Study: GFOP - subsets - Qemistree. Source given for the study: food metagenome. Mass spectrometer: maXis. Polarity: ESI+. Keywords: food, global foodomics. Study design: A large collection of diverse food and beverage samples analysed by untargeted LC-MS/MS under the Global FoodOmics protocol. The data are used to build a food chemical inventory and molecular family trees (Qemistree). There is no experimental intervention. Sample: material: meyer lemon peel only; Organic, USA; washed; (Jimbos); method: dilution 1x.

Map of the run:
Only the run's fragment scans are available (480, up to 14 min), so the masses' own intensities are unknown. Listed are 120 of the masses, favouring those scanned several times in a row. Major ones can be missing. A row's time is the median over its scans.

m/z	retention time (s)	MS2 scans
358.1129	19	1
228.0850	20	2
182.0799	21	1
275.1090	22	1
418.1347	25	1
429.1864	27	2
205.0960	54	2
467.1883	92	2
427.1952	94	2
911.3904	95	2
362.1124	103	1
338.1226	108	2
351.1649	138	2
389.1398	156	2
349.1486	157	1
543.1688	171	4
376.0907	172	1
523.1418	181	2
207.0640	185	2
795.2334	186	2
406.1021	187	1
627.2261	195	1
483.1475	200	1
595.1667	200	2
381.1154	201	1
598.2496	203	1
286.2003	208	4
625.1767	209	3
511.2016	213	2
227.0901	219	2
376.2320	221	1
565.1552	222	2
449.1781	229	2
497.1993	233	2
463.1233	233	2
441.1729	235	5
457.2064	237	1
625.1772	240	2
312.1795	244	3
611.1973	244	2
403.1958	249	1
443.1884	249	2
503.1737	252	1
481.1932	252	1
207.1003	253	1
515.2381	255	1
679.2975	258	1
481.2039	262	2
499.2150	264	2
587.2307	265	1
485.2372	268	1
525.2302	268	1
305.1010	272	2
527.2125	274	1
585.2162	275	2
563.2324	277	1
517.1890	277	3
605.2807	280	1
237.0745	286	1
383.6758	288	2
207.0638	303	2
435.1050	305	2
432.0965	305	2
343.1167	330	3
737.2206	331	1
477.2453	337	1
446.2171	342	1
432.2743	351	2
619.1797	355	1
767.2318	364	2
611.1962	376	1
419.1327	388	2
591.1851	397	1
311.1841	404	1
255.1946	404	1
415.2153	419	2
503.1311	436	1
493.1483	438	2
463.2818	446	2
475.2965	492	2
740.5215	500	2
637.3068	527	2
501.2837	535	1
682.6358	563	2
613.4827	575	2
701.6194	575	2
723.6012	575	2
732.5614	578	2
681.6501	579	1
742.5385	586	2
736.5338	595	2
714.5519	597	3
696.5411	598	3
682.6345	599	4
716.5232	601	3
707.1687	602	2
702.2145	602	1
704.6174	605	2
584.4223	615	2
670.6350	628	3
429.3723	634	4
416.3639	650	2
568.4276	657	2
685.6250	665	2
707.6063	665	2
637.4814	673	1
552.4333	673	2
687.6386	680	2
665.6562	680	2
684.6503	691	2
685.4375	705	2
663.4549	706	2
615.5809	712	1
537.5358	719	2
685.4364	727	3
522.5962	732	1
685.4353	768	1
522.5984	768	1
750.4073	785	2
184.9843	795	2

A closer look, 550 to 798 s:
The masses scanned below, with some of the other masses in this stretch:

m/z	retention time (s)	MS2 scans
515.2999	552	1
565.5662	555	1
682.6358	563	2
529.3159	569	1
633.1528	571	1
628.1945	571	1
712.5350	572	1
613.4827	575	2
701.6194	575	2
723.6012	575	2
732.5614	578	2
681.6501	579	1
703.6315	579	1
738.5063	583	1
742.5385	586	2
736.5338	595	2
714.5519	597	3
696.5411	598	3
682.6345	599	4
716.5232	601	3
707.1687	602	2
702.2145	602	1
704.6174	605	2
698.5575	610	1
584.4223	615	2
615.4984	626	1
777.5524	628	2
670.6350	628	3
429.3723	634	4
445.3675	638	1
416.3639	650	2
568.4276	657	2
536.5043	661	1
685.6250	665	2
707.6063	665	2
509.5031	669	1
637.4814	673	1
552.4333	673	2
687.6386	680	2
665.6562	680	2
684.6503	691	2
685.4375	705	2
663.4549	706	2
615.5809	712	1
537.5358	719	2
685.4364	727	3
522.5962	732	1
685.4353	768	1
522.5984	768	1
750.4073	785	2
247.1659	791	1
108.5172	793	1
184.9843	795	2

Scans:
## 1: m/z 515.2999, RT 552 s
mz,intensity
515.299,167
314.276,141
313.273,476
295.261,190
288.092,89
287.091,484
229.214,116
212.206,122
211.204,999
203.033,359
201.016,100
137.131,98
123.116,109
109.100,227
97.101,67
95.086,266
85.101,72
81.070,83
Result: Low-mass fragments fit 97.101 C7H13+, 95.086 C7H11+, 85.101 C6H13+, 81.070 C6H9+. No formula scored well. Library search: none.

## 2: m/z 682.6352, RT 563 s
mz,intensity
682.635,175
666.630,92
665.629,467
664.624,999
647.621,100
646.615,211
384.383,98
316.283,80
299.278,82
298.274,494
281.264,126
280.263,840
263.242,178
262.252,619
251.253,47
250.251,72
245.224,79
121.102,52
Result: C42H84NO5+; most likely C42H83NO5 as [M+H]+. No structure assigned. (p = 0.99). Likely class: Sphingolipids.
Peak assignments:
- 682.635 precursor
- 664.624 C42H82NO4+ (loss of H2O)
- 646.615 C42H80NO3+ (loss of 2 H2O)
- 384.383 C24H50NO2+
- 316.283 C18H38NO3+
- 298.274 C18H36NO2+
- 280.263 C18H34NO+
- 262.252 C18H32N+
- 250.251 C17H32N+
- 245.224 C18H29+
- 121.102 C9H13+

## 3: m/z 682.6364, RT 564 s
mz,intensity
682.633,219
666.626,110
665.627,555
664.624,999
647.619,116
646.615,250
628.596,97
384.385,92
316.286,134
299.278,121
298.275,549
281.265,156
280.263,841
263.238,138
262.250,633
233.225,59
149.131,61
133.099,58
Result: C42H84NO5+; most likely C42H83NO5 as [M+H]+. No structure assigned. (p = 0.99). Likely class: Sphingolipids.
Peak assignments:
- 682.633 precursor
- 664.624 C42H82NO4+ (loss of H2O)
- 646.615 C42H80NO3+ (loss of 2 H2O)
- 628.596 C42H78NO2+ (loss of 3 H2O)
- 384.385 C24H50NO2+
- 316.286 C18H38NO3+
- 298.275 C18H36NO2+
- 280.263 C18H34NO+
- 263.238 C18H31O+
- 262.250 C18H32N+
- 233.225 C17H29+
- 149.131 C11H17+
- 133.099 C10H13+

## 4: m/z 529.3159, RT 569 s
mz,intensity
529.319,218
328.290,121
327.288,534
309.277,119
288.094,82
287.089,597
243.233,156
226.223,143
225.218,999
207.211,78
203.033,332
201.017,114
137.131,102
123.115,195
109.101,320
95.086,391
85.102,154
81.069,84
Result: Low-mass fragments fit 109.101 C8H13+, 95.086 C7H11+, 85.102 C6H13+. No formula scored well. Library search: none.

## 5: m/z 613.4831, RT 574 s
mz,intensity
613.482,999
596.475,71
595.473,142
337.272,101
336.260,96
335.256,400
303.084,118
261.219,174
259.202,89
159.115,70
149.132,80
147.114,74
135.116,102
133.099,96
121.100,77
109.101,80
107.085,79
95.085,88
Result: C39H65O5+; most likely C39H64O5 as [M+H]+. No structure assigned. (p = 0.93). Likely class: Glycerolipids.
Peak assignments:
- 613.482 precursor
- 595.473 C39H63O4+ (loss of H2O)
- 337.272 C21H37O3+
- 335.256 C21H35O3+
- 261.219 C18H29O+
- 259.202 C18H27O+
- 159.115 C12H15+
- 149.132 C11H17+
- 147.114 C11H15+
- 135.116 C10H15+
- 133.099 C10H13+
- 121.100 C9H13+
- 109.101 C8H13+
- 107.085 C8H11+
- 95.085 C7H11+

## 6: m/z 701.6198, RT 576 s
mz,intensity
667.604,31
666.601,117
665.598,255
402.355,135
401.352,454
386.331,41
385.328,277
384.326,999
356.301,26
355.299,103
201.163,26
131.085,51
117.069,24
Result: Tentative composition C44H81N2O4+. (p = 0.67).
Peak assignments:
- 665.598 C44H77N2O2+ (loss of 2 H2O)
- 401.352 C26H45N2O+
- 384.326 C26H42NO+
- 355.299 C25H39O+
- 131.085 C10H11+
Ranked candidates for C44H80N2O4 [M+H]+:
- CCCCCCC(O)CCCCCCCCCCC(=O)NCc1cccc(CNC(=O)CCCCCCCCCCC(O)CCCCCC)c1 0.28
- CCCCCCC(O)CCCCCCCCCCC(=O)NCc1ccc(CNC(=O)CCCCCCCCCCC(O)CCCCCC)cc1 0.17
- CCCCCCCC(O)CCCCCCCCCC(=O)NCc1cccc(CNC(=O)CCCCCCCCCC(O)CCCCCCC)c1 0.03
- something else 0.52

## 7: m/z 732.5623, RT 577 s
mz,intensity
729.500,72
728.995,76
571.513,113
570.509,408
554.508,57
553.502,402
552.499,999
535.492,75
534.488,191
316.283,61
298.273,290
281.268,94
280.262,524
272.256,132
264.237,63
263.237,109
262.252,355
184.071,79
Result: C40H78NO10+; most likely C40H77NO10 as [M+H]+. No structure assigned. (p = 0.99). Likely class: Sphingolipids.
Peak assignments:
- 570.509 C34H68NO5+
- 552.499 C34H66NO4+
- 534.488 C34H64NO3+
- 316.283 C18H38NO3+
- 298.273 C18H36NO2+
- 280.262 C18H34NO+
- 272.256 C16H34NO2+
- 263.237 C18H31O+
- 262.252 C18H32N+

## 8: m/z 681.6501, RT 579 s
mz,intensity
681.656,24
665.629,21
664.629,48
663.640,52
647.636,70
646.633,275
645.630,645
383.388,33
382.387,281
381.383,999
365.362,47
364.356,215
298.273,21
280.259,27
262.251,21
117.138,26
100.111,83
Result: [M+H]+ of C42H84N2O4; a weak lead is CCCCCCC(O)CCCCCCCCCCC(=O)NCCCCCCNC(=O)CCCCCCCCCCC(O)CCCCCC or something close to it. (p = 0.51). Likely class: Fatty Acyls.
Peak assignments:
- 663.640 C42H83N2O3+ (loss of H2O)
- 645.630 C42H81N2O2+ (loss of 2 H2O)
- 381.383 C24H49N2O+
- 364.356 C24H46NO+
- 100.111 C6H14N+

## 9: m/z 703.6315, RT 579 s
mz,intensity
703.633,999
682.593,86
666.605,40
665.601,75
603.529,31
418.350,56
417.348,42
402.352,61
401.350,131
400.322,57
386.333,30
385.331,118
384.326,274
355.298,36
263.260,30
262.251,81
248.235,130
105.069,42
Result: Comes out with scan 8, and together they fit one molecule, C42H84N2O4, as [M+H]+ there and [M+Na]+ here. That would make the ion C42H84N2NaO4+.
Peak assignments:
- 703.633 precursor
- 603.529 C37H72NaO4+
- 401.350 C24H46N2NaO+
- 105.069 C8H9+

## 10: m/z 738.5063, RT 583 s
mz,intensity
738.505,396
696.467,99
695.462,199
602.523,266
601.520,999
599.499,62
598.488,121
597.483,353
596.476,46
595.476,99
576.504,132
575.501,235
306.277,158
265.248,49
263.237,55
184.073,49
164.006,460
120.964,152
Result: Tentative composition C39H74NNaO8P+. (p = 0.86). Likely class: Glycerophospholipids.
Peak assignments:
- 738.505 precursor
- 695.462 C37H69NaO8P+ (loss of C2H5N)
- 599.499 C37H68NaO4+
- 263.237 C18H31O+
- 164.006 C2H8NNaO4P+

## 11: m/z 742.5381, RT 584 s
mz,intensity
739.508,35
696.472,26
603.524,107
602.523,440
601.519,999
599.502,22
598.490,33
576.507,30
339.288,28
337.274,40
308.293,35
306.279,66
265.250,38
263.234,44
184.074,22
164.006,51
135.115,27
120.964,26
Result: Fragments are those of a phosphatidylethanolamine. Mass fits PE 36:3, C41H76NO8P, as [M+H]+.
Peak assignments:
- 601.519 C39H69O4+
- 306.279 C20H36NO+
- 263.234 C18H31O+

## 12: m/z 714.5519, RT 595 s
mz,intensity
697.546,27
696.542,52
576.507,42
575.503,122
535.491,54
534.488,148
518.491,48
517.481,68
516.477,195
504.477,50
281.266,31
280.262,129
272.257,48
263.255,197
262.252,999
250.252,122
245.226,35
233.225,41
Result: Tentatively the lipid HexCer 34:2;O3 (C40H75NO9, [M+H]+). (p = 0.53).
Peak assignments:
- 696.542 C40H74NO8+ (loss of H2O)
- 575.503 C37H67O4+
- 534.488 C34H64NO3+
- 518.491 C34H64NO2+
- 516.477 C34H62NO2+
- 504.477 C33H62NO2+
- 280.262 C18H34NO+
- 272.257 C16H34NO2+
- 262.252 C18H32N+
- 250.252 C17H32N+
- 233.225 C17H29+

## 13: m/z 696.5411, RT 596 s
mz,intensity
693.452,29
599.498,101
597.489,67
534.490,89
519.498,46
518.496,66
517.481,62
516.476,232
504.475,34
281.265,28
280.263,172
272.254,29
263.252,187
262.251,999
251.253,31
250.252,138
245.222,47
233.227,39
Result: Appears at about the same time as scan 12, and the two masses fit one molecule, C40H75NO9, as [M+H]+ there and [M+H-H2O]+ here. The ion is then C40H74NO8+.
Peak assignments:
- 599.498 C39H67O4+
- 597.489 C39H65O4+
- 534.490 C34H64NO3+
- 516.476 C34H62NO2+
- 280.263 C18H34NO+
- 262.251 C18H32N+
- 250.252 C17H32N+
- 245.222 C18H29+

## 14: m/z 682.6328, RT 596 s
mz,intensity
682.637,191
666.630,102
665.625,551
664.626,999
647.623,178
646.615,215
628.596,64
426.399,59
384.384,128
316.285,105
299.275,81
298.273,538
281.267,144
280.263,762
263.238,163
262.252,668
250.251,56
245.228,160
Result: C42H84NO5+; most likely C42H83NO5 as [M+H]+. No structure assigned. (p = 0.97).
Peak assignments:
- 682.637 precursor
- 664.626 C42H82NO4+ (loss of H2O)
- 646.615 C42H80NO3+ (loss of 2 H2O)
- 628.596 C42H78NO2+ (loss of 3 H2O)
- 384.384 C24H50NO2+
- 316.285 C18H38NO3+
- 298.273 C18H36NO2+
- 280.263 C18H34NO+
- 262.252 C18H32N+
- 250.251 C17H32N+

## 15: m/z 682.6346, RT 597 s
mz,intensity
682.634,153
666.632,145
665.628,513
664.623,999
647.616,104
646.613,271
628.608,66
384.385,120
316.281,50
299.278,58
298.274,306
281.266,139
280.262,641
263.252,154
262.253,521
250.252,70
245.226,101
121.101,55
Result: C42H84NO5+; most likely C42H83NO5 as [M+H]+. No structure assigned. (p = 0.99). Likely class: Sphingolipids.
Peak assignments:
- 682.634 precursor
- 664.623 C42H82NO4+ (loss of H2O)
- 646.613 C42H80NO3+ (loss of 2 H2O)
- 384.385 C24H50NO2+
- 316.281 C18H38NO3+
- 298.274 C18H36NO2+
- 280.262 C18H34NO+
- 262.253 C18H32N+
- 250.252 C17H32N+
- 245.226 C18H29+
- 121.101 C9H13+

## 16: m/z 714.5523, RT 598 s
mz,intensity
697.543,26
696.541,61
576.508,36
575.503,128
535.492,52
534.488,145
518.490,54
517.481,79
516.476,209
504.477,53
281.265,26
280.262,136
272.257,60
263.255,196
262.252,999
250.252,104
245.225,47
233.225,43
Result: Tentatively the lipid HexCer 34:2;O3 (C40H75NO9, [M+H]+). (p = 0.53).
Peak assignments:
- 696.541 C40H74NO8+ (loss of H2O)
- 575.503 C37H67O4+
- 534.488 C34H64NO3+
- 518.490 C34H64NO2+
- 516.476 C34H62NO2+
- 504.477 C33H62NO2+
- 280.262 C18H34NO+
- 272.257 C16H34NO2+
- 262.252 C18H32N+
- 250.252 C17H32N+
- 245.225 C18H29+
- 233.225 C17H29+

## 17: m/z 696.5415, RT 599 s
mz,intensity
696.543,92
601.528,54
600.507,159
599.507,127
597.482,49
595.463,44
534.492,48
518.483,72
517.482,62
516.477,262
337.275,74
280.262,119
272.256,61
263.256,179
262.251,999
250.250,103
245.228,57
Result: Elutes with scan 12, and together they fit one molecule, C40H75NO9, as [M+H]+ there and [M+H-H2O]+ here. The ion is then C40H74NO8+.
Peak assignments:
- 696.543 precursor
- 597.482 C39H65O4+
- 595.463 C39H63O4+
- 516.477 C34H62NO2+
- 280.262 C18H34NO+
- 272.256 C16H34NO2+
- 262.251 C18H32N+
- 250.250 C17H32N+
- 245.228 C18H29+

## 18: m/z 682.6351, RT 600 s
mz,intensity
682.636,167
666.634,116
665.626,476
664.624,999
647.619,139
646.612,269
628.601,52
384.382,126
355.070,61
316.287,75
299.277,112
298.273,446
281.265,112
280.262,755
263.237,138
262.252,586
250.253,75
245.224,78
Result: C42H84NO5+; most likely C42H83NO5 as [M+H]+. No structure assigned. (p = 0.99). Likely class: Sphingolipids.
Peak assignments:
- 682.636 precursor
- 664.624 C42H82NO4+ (loss of H2O)
- 646.612 C42H80NO3+ (loss of 2 H2O)
- 628.601 C42H78NO2+ (loss of 3 H2O)
- 384.382 C24H50NO2+
- 298.273 C18H36NO2+
- 280.262 C18H34NO+
- 263.237 C18H31O+
- 262.252 C18H32N+
- 250.253 C17H32N+
- 245.224 C18H29+

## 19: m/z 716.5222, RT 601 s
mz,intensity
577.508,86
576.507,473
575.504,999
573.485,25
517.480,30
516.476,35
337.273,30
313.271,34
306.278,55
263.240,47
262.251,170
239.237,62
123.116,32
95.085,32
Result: PE 34:2, C39H74NO8P, [M+H]+; phosphatidylethanolamine by its class-specific fragments.
Peak assignments:
- 575.504 C37H67O4+
- 306.278 C20H36NO+
- 262.251 C18H32N+
- 239.237 C16H31O+

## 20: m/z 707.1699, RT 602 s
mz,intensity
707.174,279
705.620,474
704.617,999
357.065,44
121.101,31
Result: Reads as siloxane background ion. This scan alone may not settle the call. (p = 0.93)

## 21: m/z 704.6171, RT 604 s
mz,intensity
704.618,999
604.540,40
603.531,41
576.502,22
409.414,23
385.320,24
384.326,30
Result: Tentatively the lipid Cer 42:1;O4 (C42H83NO5, [M+Na]+). Another ion of the same compound would help confirm this. (p = 0.67).
Peak assignments:
- 704.618 precursor
- 384.326 C26H42NO+

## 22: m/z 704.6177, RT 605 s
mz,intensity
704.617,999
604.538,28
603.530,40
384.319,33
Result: Tentative composition C44H82NO5+. (p = 0.50).
Peak assignments:
- 704.617 precursor
- 604.538 C42H70NO+
- 603.530 C39H71O4+
Ranked candidates for C44H82NO5 [M]+:
- CCCCCCCCC=CCCCCCCCC(=O)OCC(C[N+]1(C)CCOCC1)OC(=O)CCCCCCCC=CCCCCCCCC 0.22
- something else 0.78

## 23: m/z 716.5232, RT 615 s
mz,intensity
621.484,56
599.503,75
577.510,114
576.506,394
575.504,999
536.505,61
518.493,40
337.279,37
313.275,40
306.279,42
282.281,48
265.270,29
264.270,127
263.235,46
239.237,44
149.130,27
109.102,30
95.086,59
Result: Lipid: PE 34:2 (C39H74NO8P, [M+H]+).
Peak assignments:
- 621.484 C34H70O7P+ (loss of C5H5NO)
- 575.504 C37H67O4+
- 518.493 C34H64NO2+
- 306.279 C20H36NO+
- 264.270 C18H34N+
- 263.235 C18H31O+
- 239.237 C16H31O+
- 95.086 C7H11+

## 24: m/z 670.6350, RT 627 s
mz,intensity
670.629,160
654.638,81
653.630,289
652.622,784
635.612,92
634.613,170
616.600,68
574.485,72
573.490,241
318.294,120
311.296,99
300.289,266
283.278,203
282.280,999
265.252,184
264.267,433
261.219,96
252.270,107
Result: C41H84NO5+; most likely C41H83NO5 as [M+H]+. No structure assigned. (p = 0.95).
Peak assignments:
- 670.629 precursor
- 652.622 C41H82NO4+ (loss of H2O)
- 634.613 C41H80NO3+ (loss of 2 H2O)
- 616.600 C41H78NO2+ (loss of 3 H2O)
- 318.294 C18H40NO3+
- 300.289 C18H38NO2+
- 282.280 C18H36NO+
- 265.252 C18H33O+
- 264.267 C18H34N+
- 261.219 C18H29O+

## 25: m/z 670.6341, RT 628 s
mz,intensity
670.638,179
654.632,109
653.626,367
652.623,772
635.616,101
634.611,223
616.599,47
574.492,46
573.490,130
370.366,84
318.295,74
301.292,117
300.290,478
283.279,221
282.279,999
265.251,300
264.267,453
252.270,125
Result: C41H84NO5+; most likely C41H83NO5 as [M+H]+. No structure assigned. (p = 0.97).
Peak assignments:
- 652.623 C41H82NO4+ (loss of H2O)
- 634.611 C41H80NO3+ (loss of 2 H2O)
- 616.599 C41H78NO2+ (loss of 3 H2O)
- 370.366 C23H48NO2+
- 318.295 C18H40NO3+
- 300.290 C18H38NO2+
- 282.279 C18H36NO+
- 265.251 C18H33O+
- 264.267 C18H34N+

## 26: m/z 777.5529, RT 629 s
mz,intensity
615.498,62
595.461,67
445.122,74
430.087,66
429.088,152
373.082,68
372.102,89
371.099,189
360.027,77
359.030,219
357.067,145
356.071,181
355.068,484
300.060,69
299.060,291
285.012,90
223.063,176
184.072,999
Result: Reads as siloxane background ion. (p = 0.95)

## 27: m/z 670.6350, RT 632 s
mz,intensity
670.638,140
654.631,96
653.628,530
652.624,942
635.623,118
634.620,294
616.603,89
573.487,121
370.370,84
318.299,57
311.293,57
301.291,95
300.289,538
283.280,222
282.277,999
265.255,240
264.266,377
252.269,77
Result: C41H84NO5+; most likely C41H83NO5 as [M+H]+. No structure assigned. (p = 0.95).
Peak assignments:
- 652.624 C41H82NO4+ (loss of H2O)
- 616.603 C41H78NO2+ (loss of 3 H2O)
- 370.370 C23H48NO2+
- 318.299 C18H40NO3+
- 311.293 C20H39O2+
- 300.289 C18H38NO2+
- 282.277 C18H36NO+
- 264.266 C18H34N+
- 252.269 C17H34N+

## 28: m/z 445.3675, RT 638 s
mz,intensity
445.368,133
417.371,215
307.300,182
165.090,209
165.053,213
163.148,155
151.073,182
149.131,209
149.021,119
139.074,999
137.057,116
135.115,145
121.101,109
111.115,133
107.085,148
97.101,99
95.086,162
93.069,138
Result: Composition C29H49O3+; not identified further. (p = 0.98).
Peak assignments:
- 445.368 precursor
- 417.371 C28H49O2+ (loss of CO)
- 307.300 C21H39O+
- 165.090 C10H13O2+
- 165.053 C9H9O3+
- 163.148 C12H19+
- 151.073 C9H11O2+
- 149.131 C11H17+
- 149.021 C8H5O3+
- 139.074 C8H11O2+
- 137.057 C8H9O2+
- 135.115 C10H15+
- 121.101 C9H13+
- 111.115 C8H15+
- 107.085 C8H11+
- 97.101 C7H13+
- 95.086 C7H11+
- 93.069 C7H9+

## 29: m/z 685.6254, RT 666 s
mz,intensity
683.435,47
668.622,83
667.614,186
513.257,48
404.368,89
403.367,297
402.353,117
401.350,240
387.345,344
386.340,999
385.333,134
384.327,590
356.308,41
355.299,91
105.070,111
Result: Tentative composition C44H81N2O3+. (p = 0.59).
Peak assignments:
- 667.614 C44H79N2O2+ (loss of H2O)
- 403.367 C26H47N2O+
- 401.350 C26H45N2O+
- 386.340 C26H44NO+
- 384.327 C26H42NO+
- 355.299 C25H39O+
- 105.070 C8H9+
Ranked candidates for C44H80N2O3 [M+H]+:
- CCCCCCCCCCCCCCCCCC(=O)NCc1cccc(CNC(=O)CCCCCCCCCCC(O)CCCCCC)c1 0.26
- something else 0.74

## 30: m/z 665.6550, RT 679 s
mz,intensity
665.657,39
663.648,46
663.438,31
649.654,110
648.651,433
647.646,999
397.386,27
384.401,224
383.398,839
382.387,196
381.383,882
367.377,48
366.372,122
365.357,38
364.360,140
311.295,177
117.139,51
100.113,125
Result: C42H85N2O3+; most likely C42H84N2O3 as [M+H]+. No structure assigned. (p = 0.99). Likely class: Fatty Acyls.
Peak assignments:
- 665.657 precursor
- 647.646 C42H83N2O2+ (loss of H2O)
- 383.398 C24H51N2O+
- 381.383 C24H49N2O+
- 366.372 C24H48NO+
- 311.295 C20H39O2+
- 117.139 C6H17N2+
- 100.113 C6H14N+
Ranked candidates for C42H84N2O3 [M+H]+:
- CCCCCCCCCCCCCCCCCC(=O)NCCCCCCNC(=O)CCCCCCCCCCC(O)CCCCCC (in silico) 0.19
- something else 0.81

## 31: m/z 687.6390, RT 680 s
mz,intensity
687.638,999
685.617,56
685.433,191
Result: Appears at about the same time as scan 30, and the two masses fit one molecule, C42H84N2O3, as [M+H]+ there and [M+Na]+ here. That would make the ion C42H84N2NaO3+.

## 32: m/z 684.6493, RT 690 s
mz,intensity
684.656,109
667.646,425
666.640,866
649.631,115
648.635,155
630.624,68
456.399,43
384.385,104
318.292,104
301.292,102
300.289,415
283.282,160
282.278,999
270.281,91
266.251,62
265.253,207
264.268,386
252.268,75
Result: Tentatively the lipid Cer 42:0;O4 (C42H85NO5, [M+H]+). (p = 0.51).
Peak assignments:
- 666.640 C42H84NO4+ (loss of H2O)
- 456.399 C27H54NO4+
- 384.385 C24H50NO2+
- 300.289 C18H38NO2+
- 282.278 C18H36NO+
- 265.253 C18H33O+
- 264.268 C18H34N+
- 252.268 C17H34N+

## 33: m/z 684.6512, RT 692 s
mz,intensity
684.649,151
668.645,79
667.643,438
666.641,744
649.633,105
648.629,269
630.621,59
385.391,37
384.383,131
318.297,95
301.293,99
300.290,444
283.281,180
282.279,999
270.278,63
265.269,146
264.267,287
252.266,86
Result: C42H86NO5+; most likely C42H85NO5 as [M+H]+. No structure assigned. (p = 0.97).
Peak assignments:
- 684.649 precursor
- 666.641 C42H84NO4+ (loss of H2O)
- 648.629 C42H82NO3+ (loss of 2 H2O)
- 630.621 C42H80NO2+ (loss of 3 H2O)
- 384.383 C24H50NO2+
- 318.297 C18H40NO3+
- 300.290 C18H38NO2+
- 282.279 C18H36NO+
- 270.278 C17H36NO+
- 264.267 C18H34N+
- 252.266 C17H34N+

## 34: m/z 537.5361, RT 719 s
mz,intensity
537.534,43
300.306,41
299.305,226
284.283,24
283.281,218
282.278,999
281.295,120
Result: [M+H]+ of C34H68N2O2; a weak lead is N-[2-(hexadecanoylamino)ethyl]hexadecanamide, CCCCCCCCCCCCCCCC(=O)NCCNC(=O)CCCCCCCCCCCCCCC or something close to it. (p = 0.68). Likely class: Fatty Acyls.
Peak assignments:
- 537.534 precursor
- 299.305 C18H39N2O+
- 282.278 C18H36NO+
- 281.295 C18H37N2+

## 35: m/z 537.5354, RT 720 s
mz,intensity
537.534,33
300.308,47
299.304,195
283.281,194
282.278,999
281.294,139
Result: [M+H]+ of C34H68N2O2; a weak lead is N-[2-(hexadecanoylamino)ethyl]hexadecanamide, CCCCCCCCCCCCCCCC(=O)NCCNC(=O)CCCCCCCCCCCCCCC or something close to it. (p = 0.68). Likely class: Fatty Acyls.
Peak assignments:
- 537.534 precursor
- 299.304 C18H39N2O+
- 282.278 C18H36NO+
- 281.294 C18H37N2+

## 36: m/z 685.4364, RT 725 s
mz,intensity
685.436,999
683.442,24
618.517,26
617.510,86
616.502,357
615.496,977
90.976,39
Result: Tentative composition C42H63NaO4P+. Another ion of the same compound would help confirm this. Much of the strong signal is not assigned to this ion.

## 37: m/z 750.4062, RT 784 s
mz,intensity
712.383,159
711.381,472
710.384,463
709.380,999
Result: Tentative formulas, best first: C39H60NO13+ 0.08. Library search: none.

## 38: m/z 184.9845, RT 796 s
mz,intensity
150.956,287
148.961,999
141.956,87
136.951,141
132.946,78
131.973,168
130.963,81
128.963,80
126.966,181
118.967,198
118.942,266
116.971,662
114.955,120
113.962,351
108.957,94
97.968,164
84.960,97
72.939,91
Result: Reads as inorganic or metal-containing ion. (p = 0.80)

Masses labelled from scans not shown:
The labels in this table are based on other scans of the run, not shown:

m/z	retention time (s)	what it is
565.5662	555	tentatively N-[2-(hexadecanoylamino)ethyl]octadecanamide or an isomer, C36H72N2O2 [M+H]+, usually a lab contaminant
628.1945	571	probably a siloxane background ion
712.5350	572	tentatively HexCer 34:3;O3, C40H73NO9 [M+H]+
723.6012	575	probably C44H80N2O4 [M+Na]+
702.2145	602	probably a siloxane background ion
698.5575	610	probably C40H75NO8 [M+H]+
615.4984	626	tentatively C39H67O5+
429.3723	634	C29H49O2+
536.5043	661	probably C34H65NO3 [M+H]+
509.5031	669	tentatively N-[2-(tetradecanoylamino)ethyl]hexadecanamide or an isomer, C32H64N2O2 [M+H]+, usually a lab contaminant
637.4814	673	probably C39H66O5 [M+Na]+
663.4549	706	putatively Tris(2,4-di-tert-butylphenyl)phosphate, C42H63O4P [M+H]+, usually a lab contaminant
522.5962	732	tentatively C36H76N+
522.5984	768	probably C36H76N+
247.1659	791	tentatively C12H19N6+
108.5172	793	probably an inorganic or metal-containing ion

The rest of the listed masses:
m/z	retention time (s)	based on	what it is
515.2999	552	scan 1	unknown
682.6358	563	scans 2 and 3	probably C42H83NO5 [M+H]+
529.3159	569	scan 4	unknown
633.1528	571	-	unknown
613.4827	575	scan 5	probably C39H64O5 [M+H]+
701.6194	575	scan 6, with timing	probably [M+H]+ of the molecule that gives 723.6012 (C44H80N2O4)
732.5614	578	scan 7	probably C40H77NO10 [M+H]+
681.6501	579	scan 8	tentatively CCCCCCC(O)CCCCCCCCCCC(=O)NCCCCCCNC(=O)CCCCCCCCCCC(O)CCCCCC or an isomer, C42H84N2O4 [M+H]+, usually a lab contaminant
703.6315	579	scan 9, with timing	probably [M+Na]+ of the molecule that gives 681.6501 (C42H84N2O4), usually a lab contaminant
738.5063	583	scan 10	tentatively C39H74NNaO8P+
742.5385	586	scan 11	PE 36:3, C41H76NO8P [M+H]+
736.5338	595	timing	probably [M+Na]+ of the molecule that gives 714.5519 (tentatively HexCer 34:2;O3)
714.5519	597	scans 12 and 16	tentatively HexCer 34:2;O3, C40H75NO9 [M+H]+
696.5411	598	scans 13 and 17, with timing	probably [M+H-H2O]+ of the molecule that gives 714.5519 (tentatively HexCer 34:2;O3)
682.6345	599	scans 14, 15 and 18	probably C42H83NO5 [M+H]+
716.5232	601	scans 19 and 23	PE 34:2, C39H74NO8P [M+H]+
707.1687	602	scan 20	probably a siloxane background ion
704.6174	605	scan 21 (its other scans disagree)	tentatively Cer 42:1;O4, C42H83NO5 [M+Na]+
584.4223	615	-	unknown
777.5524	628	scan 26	probably a siloxane background ion
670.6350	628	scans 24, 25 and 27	probably C41H83NO5 [M+H]+
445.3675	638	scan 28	C29H49O3+
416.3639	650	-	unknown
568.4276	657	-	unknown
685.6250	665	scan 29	tentatively C44H81N2O3+
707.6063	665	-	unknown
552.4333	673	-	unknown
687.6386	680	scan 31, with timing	probably [M+Na]+ of the molecule that gives 665.6562 (C42H84N2O3)
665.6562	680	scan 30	probably C42H84N2O3 [M+H]+
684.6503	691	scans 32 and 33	tentatively Cer 42:0;O4, C42H85NO5 [M+H]+
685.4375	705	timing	probably [M+Na]+ of the molecule that gives 663.4549 (putatively Tris(2,4-di-tert-butylphenyl)phosphate), usually a lab contaminant
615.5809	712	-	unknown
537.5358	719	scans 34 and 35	tentatively N-[2-(hexadecanoylamino)ethyl]hexadecanamide or an isomer, C34H68N2O2 [M+H]+, usually a lab contaminant
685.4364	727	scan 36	tentatively C42H63NaO4P+ (the spectrum may be mixed)
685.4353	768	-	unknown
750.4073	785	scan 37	unknown
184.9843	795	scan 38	probably an inorganic or metal-containing ion

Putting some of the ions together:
- At 575 s, 2 masses probably come from one molecule, C44H80N2O4: 723.6012 [M+Na]+ and 701.6194 [M+H]+.
- At 579 s, 2 masses probably come from one molecule, tentatively CCCCCCC(O)CCCCCCCCCCC(=O)NCCCCCCNC(=O)CCCCCCCCCCC(O)CCCCCC or an isomer (C42H84N2O4), usually a lab contaminant: 681.6501 [M+H]+ and 703.6315 [M+Na]+.
- At 597 s, 3 masses probably come from one molecule, tentatively HexCer 34:2;O3 (C40H75NO9): 714.5519 [M+H]+, 736.5338 [M+Na]+ and 696.5411 [M+H-H2O]+.
- At 680 s, 2 masses probably come from one molecule, C42H84N2O3: 665.6562 [M+H]+ and 687.6386 [M+Na]+.
- At 706 s, 2 masses probably come from one molecule, putatively Tris(2,4-di-tert-butylphenyl)phosphate (C42H63O4P), usually a lab contaminant: 663.4549 [M+H]+ and 685.4375 [M+Na]+.